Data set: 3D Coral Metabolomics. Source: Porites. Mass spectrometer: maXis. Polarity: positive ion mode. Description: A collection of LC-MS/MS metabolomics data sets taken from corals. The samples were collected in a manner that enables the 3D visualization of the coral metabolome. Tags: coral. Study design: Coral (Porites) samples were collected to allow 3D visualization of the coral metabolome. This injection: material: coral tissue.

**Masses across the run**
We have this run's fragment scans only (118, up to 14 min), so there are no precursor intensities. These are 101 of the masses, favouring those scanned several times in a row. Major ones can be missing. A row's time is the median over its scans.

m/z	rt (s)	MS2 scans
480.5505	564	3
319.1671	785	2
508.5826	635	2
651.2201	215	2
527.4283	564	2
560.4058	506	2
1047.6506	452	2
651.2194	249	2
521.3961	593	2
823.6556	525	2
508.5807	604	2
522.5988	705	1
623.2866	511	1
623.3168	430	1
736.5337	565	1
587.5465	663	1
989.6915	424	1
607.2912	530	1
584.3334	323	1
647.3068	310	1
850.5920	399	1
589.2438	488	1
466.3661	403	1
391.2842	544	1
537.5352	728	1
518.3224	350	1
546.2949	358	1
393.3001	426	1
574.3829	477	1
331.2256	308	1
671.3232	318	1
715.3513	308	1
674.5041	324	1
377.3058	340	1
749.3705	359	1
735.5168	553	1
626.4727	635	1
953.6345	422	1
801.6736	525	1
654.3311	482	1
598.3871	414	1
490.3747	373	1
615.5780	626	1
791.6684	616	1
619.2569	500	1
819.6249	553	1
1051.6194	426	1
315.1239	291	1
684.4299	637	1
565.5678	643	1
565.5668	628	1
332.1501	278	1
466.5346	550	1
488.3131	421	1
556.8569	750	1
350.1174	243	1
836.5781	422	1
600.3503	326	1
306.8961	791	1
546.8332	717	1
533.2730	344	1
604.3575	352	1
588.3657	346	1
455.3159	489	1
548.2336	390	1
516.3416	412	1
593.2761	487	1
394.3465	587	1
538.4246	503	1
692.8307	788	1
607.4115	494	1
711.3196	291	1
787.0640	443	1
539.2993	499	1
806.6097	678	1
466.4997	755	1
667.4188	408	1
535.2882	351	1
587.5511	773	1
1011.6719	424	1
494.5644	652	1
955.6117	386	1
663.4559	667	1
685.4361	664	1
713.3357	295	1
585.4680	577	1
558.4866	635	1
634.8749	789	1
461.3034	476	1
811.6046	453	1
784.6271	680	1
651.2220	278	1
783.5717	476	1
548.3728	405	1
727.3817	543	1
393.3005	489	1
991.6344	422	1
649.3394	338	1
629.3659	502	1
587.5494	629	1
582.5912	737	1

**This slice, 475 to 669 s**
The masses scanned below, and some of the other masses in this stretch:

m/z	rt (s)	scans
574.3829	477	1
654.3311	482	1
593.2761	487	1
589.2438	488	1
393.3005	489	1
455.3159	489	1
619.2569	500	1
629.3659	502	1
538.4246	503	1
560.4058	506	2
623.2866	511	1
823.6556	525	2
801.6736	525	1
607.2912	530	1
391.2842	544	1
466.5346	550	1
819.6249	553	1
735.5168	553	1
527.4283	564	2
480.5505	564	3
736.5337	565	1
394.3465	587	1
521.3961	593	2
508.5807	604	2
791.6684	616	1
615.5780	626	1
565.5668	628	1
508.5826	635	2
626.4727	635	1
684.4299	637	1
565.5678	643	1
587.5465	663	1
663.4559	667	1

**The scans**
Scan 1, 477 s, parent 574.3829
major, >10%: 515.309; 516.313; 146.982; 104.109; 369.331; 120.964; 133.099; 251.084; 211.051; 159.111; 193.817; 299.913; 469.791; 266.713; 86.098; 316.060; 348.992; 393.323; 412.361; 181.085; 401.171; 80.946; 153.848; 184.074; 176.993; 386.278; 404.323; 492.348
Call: Tentatively the lipid LPC 20:0 (C28H58NO7P, [M+Na]+).

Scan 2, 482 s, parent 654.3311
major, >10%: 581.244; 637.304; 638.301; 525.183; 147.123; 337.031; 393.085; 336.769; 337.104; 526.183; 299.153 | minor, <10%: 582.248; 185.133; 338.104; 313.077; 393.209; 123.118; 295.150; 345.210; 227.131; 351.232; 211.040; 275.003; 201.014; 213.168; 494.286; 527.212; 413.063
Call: Best ion formula, uncertain: C33H54NO8P2+. The call may need more than this one scan.
Annotated peaks:
123.118 C9H15+
185.133 C14H17+
211.040 C13H7O3+
295.150 C23H19+
299.153 C12H29O4P2+
338.104 C19H16NO5+
393.085 C15H23O8P2+
525.183 C25H35O8P2+
581.244 C29H43O8P2+ (loss of C4H11N)
637.304 C33H51O8P2+ (loss of NH3)
638.301 C32H50NO8P2+ (loss of CH4)

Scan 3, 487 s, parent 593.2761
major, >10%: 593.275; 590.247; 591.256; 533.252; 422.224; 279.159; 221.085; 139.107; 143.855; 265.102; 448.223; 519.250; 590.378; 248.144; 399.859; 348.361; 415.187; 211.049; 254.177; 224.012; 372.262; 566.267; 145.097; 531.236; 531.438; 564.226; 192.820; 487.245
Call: Best ion formula, uncertain: C35H37N4O5+. This scan alone may not settle the call.
Annotated peaks:
145.097 C6H13N2O2+
211.049 C12H7N2O2+
248.144 C18H18N+
265.102 C21H13+
415.187 C27H27O4+
422.224 C28H28N3O+
448.223 C26H30N3O4+
531.236 C33H31N4O3+ (loss of C2H6O2)
533.252 C33H33N4O3+ (loss of C2H4O2)
566.267 C34H36N3O5+ (loss of HCN)
593.275 C35H37N4O5+ precursor

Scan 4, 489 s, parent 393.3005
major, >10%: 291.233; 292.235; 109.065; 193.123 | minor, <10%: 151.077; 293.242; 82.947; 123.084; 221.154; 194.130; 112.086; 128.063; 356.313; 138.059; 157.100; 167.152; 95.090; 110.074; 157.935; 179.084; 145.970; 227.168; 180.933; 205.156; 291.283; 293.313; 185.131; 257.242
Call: Best ion formula, uncertain: C24H41O4+.
Annotated peaks:
109.065 C7H9O+
193.123 C12H17O2+
221.154 C14H21O2+
291.233 C19H31O2+

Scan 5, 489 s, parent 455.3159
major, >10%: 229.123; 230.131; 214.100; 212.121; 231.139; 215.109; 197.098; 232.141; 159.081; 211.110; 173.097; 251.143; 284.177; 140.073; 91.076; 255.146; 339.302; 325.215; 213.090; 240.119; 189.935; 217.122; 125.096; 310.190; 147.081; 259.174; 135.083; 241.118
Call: Best ion formula, uncertain: C29H43O4+.
Annotated peaks:
91.076 C4H11O2+
125.096 C8H13O+
147.081 C10H11O+
159.081 C11H11O+
173.097 C12H13O+
211.110 C15H15O+
213.090 C14H13O2+
217.122 C14H17O2+
229.123 C15H17O2+
231.139 C15H19O2+
251.143 C18H19O+
325.215 C22H29O2+
339.302 C25H39+

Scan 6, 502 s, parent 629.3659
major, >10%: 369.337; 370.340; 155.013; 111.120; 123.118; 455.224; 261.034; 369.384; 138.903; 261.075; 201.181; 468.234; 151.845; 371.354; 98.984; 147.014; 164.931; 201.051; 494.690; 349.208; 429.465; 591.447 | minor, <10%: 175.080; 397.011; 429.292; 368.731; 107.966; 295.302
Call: Tentatively the lipid LPI 20:0 (C29H57O12P, [M+H]+).

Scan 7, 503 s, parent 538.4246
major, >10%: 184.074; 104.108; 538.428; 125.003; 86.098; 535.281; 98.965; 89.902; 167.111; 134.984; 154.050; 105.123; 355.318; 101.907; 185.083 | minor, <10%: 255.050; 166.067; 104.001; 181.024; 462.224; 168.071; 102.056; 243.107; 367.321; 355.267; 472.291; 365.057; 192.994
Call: Best ion formula, uncertain: C28H61NO6P+. Likely class: Glycerophospholipids.
Annotated peaks:
86.098 C5H12N+
102.056 C4H8NO2+
104.108 C5H14NO+
134.984 C3H4O4P+
154.050 C7H8NO3+
184.074 C5H15NO4P+
355.318 C22H43O3+
538.428 C28H61NO6P+ precursor

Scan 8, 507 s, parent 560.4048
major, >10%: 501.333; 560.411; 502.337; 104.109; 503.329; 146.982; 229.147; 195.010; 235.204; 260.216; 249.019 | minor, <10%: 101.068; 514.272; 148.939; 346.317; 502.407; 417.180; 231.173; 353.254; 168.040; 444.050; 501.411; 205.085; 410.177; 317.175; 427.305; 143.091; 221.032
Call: Tentatively the lipid LPC O-20:0 (C28H60NO6P, [M+Na]+).
Annotated peaks:
146.982 C2H5NaO4P+
501.333 C25H51NaO6P+ (loss of C3H9N)
560.411 C28H60NNaO6P+ precursor

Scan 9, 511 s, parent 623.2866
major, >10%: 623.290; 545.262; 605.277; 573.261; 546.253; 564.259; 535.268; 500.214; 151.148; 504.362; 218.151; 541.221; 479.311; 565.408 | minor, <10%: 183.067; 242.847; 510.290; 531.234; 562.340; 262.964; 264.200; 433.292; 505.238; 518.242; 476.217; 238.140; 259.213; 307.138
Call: Best ion formula, uncertain: C36H39N4O6+. This scan alone may not settle the call.
Annotated peaks:
151.148 C11H19+
183.067 C10H7N4+
238.140 C8H20N3O5+
259.213 C12H27N4O2+
307.138 C14H19N4O4+
433.292 C33H37+
476.217 C27H30N3O5+
500.214 C29H30N3O5+
518.242 C33H32N3O3+
541.221 C34H29N4O3+
545.262 C32H37N2O6+ (loss of C4H2N2)
605.277 C36H37N4O5+ (loss of H2O)
623.290 C36H39N4O6+ precursor
Possible structures for C36H38N4O6 [M+H]+ (probability):
C=CC1=C(C)c2cc3nc(c(CC(=O)OC)c4[nH]c(cc5[nH]c(cc1n2)c(C)c5CC)c(C)c4C(=O)O)C(C=CC(=O)OC)C3C, p=0.14
COC(=O)CCC1=C(C)C2=NC1=CC1=NC(=CC3=NC(=Cc4[nH]c(c(=C(C)O)c4C)=C2)C(C(C)=O)=C3C)C(C)=C1CCC(=O)OC, p=0.05
C=Cc1c(C)c2cc3nc(c(CC(=O)OC)c4nc(cc5[nH]c(cc1[nH]2)c(C)c5CC)C(C)=C4C(=O)OC)C(CCC(=O)O)=C3C, p=0.05
C=Cc1c(C)c2cc3nc(c(CC(=O)OC)c4nc(cc5[nH]c(cc1[nH]2)c(C)c5CC)C(C)=C4C(=O)O)C(=CCC(=O)OC)C3C, p=0.05
not listed, p=0.71

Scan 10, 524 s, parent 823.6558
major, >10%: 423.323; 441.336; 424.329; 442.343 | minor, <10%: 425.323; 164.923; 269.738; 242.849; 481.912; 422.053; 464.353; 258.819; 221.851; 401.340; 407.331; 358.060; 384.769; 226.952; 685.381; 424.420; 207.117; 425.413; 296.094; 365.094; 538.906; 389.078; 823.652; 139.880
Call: Ion formula C54H88NaO4+; adduct and structure open.
Annotated peaks:
207.117 C16H15+
425.323 C32H41+
823.652 C54H88NaO4+ precursor

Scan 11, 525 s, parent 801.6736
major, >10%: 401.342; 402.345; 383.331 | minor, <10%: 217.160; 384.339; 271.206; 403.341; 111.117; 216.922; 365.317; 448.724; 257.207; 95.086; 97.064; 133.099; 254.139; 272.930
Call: Ion formula C54H89O4+; adduct and structure open. Likely class: Steroids and steroid derivatives.
Annotated peaks:
217.160 C15H21O+
271.206 C19H27O+
383.331 C27H43O+
401.342 C27H45O2+

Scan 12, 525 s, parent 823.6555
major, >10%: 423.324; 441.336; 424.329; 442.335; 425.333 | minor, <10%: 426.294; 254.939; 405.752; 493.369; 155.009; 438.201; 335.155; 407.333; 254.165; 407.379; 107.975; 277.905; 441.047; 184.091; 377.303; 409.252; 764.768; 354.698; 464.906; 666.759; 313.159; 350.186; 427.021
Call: Ion formula C54H88NaO4+; adduct and structure open.
Annotated peaks:
407.333 C29H43O+

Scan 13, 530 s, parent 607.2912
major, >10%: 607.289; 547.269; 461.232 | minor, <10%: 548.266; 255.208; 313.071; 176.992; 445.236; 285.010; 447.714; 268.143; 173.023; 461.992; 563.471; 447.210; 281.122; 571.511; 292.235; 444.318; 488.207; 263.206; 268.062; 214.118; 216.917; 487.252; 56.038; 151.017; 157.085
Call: Losses from the precursor: C2H4O2 to 547.269, C6H10O4 to 461.232, C6H10O5 to 445.236.

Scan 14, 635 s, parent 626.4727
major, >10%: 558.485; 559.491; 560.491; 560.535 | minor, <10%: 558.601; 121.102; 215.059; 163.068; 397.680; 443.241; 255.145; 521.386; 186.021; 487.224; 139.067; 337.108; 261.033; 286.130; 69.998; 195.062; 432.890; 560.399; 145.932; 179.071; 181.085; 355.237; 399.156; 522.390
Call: Fragments with one fitting formula: 121.102 C9H13+.

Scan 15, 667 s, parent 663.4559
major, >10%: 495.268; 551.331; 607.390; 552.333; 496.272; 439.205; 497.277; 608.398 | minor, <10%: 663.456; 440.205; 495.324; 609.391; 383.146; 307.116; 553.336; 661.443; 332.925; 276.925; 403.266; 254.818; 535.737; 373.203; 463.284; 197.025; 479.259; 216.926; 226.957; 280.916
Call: Tentative: Tris(2,4-di-tert-butylphenyl)phosphate (C42H63O4P, [M+H]+), CC(C)(C)c1ccc(OP(=O)(Oc2ccc(C(C)(C)C)cc2C(C)(C)C)Oc2ccc(C(C)(C)C)cc2C(C)(C)C)c(C(C)(C)C)c1, or a close isomer.
Annotated peaks:
439.205 C26H32O4P+
495.268 C30H40O4P+
551.331 C34H48O4P+
607.390 C38H56O4P+ (loss of C4H8)
663.456 C42H64O4P+ precursor

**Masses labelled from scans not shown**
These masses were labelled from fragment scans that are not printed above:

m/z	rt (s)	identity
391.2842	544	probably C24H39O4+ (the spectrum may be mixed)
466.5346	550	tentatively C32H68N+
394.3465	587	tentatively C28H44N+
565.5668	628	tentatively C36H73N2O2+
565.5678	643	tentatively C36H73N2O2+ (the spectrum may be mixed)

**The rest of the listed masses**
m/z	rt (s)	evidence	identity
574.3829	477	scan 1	tentatively LPC 20:0, C28H58NO7P [M+Na]+
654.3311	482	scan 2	tentatively C33H54NO8P2+
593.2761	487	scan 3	tentatively C35H37N4O5+
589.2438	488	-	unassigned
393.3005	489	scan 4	tentatively C24H41O4+
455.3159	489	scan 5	tentatively C29H43O4+
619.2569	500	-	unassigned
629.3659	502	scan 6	tentatively LPI 20:0, C29H57O12P [M+H]+
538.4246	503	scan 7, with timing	probably [M+H]+ of the molecule that gives 560.4058 (tentatively LPC O-20:0)
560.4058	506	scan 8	tentatively LPC O-20:0, C28H60NO6P [M+Na]+
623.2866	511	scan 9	tentatively C36H39N4O6+
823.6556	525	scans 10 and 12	C54H88NaO4+
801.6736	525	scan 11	C54H89O4+
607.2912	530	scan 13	unassigned
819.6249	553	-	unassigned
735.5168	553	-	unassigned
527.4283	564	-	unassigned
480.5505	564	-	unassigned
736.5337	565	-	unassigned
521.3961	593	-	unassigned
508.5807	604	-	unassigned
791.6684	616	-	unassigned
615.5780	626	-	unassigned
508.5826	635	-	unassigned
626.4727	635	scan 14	unassigned
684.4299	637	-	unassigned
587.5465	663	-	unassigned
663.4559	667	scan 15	tentatively Tris(2,4-di-tert-butylphenyl)phosphate or an isomer, C42H63O4P [M+H]+, usually a lab contaminant

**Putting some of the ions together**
- At 506 s, 2 masses probably come from one molecule, tentatively LPC O-20:0 (C28H60NO6P): 560.4058 [M+Na]+ and 538.4246 [M+H]+.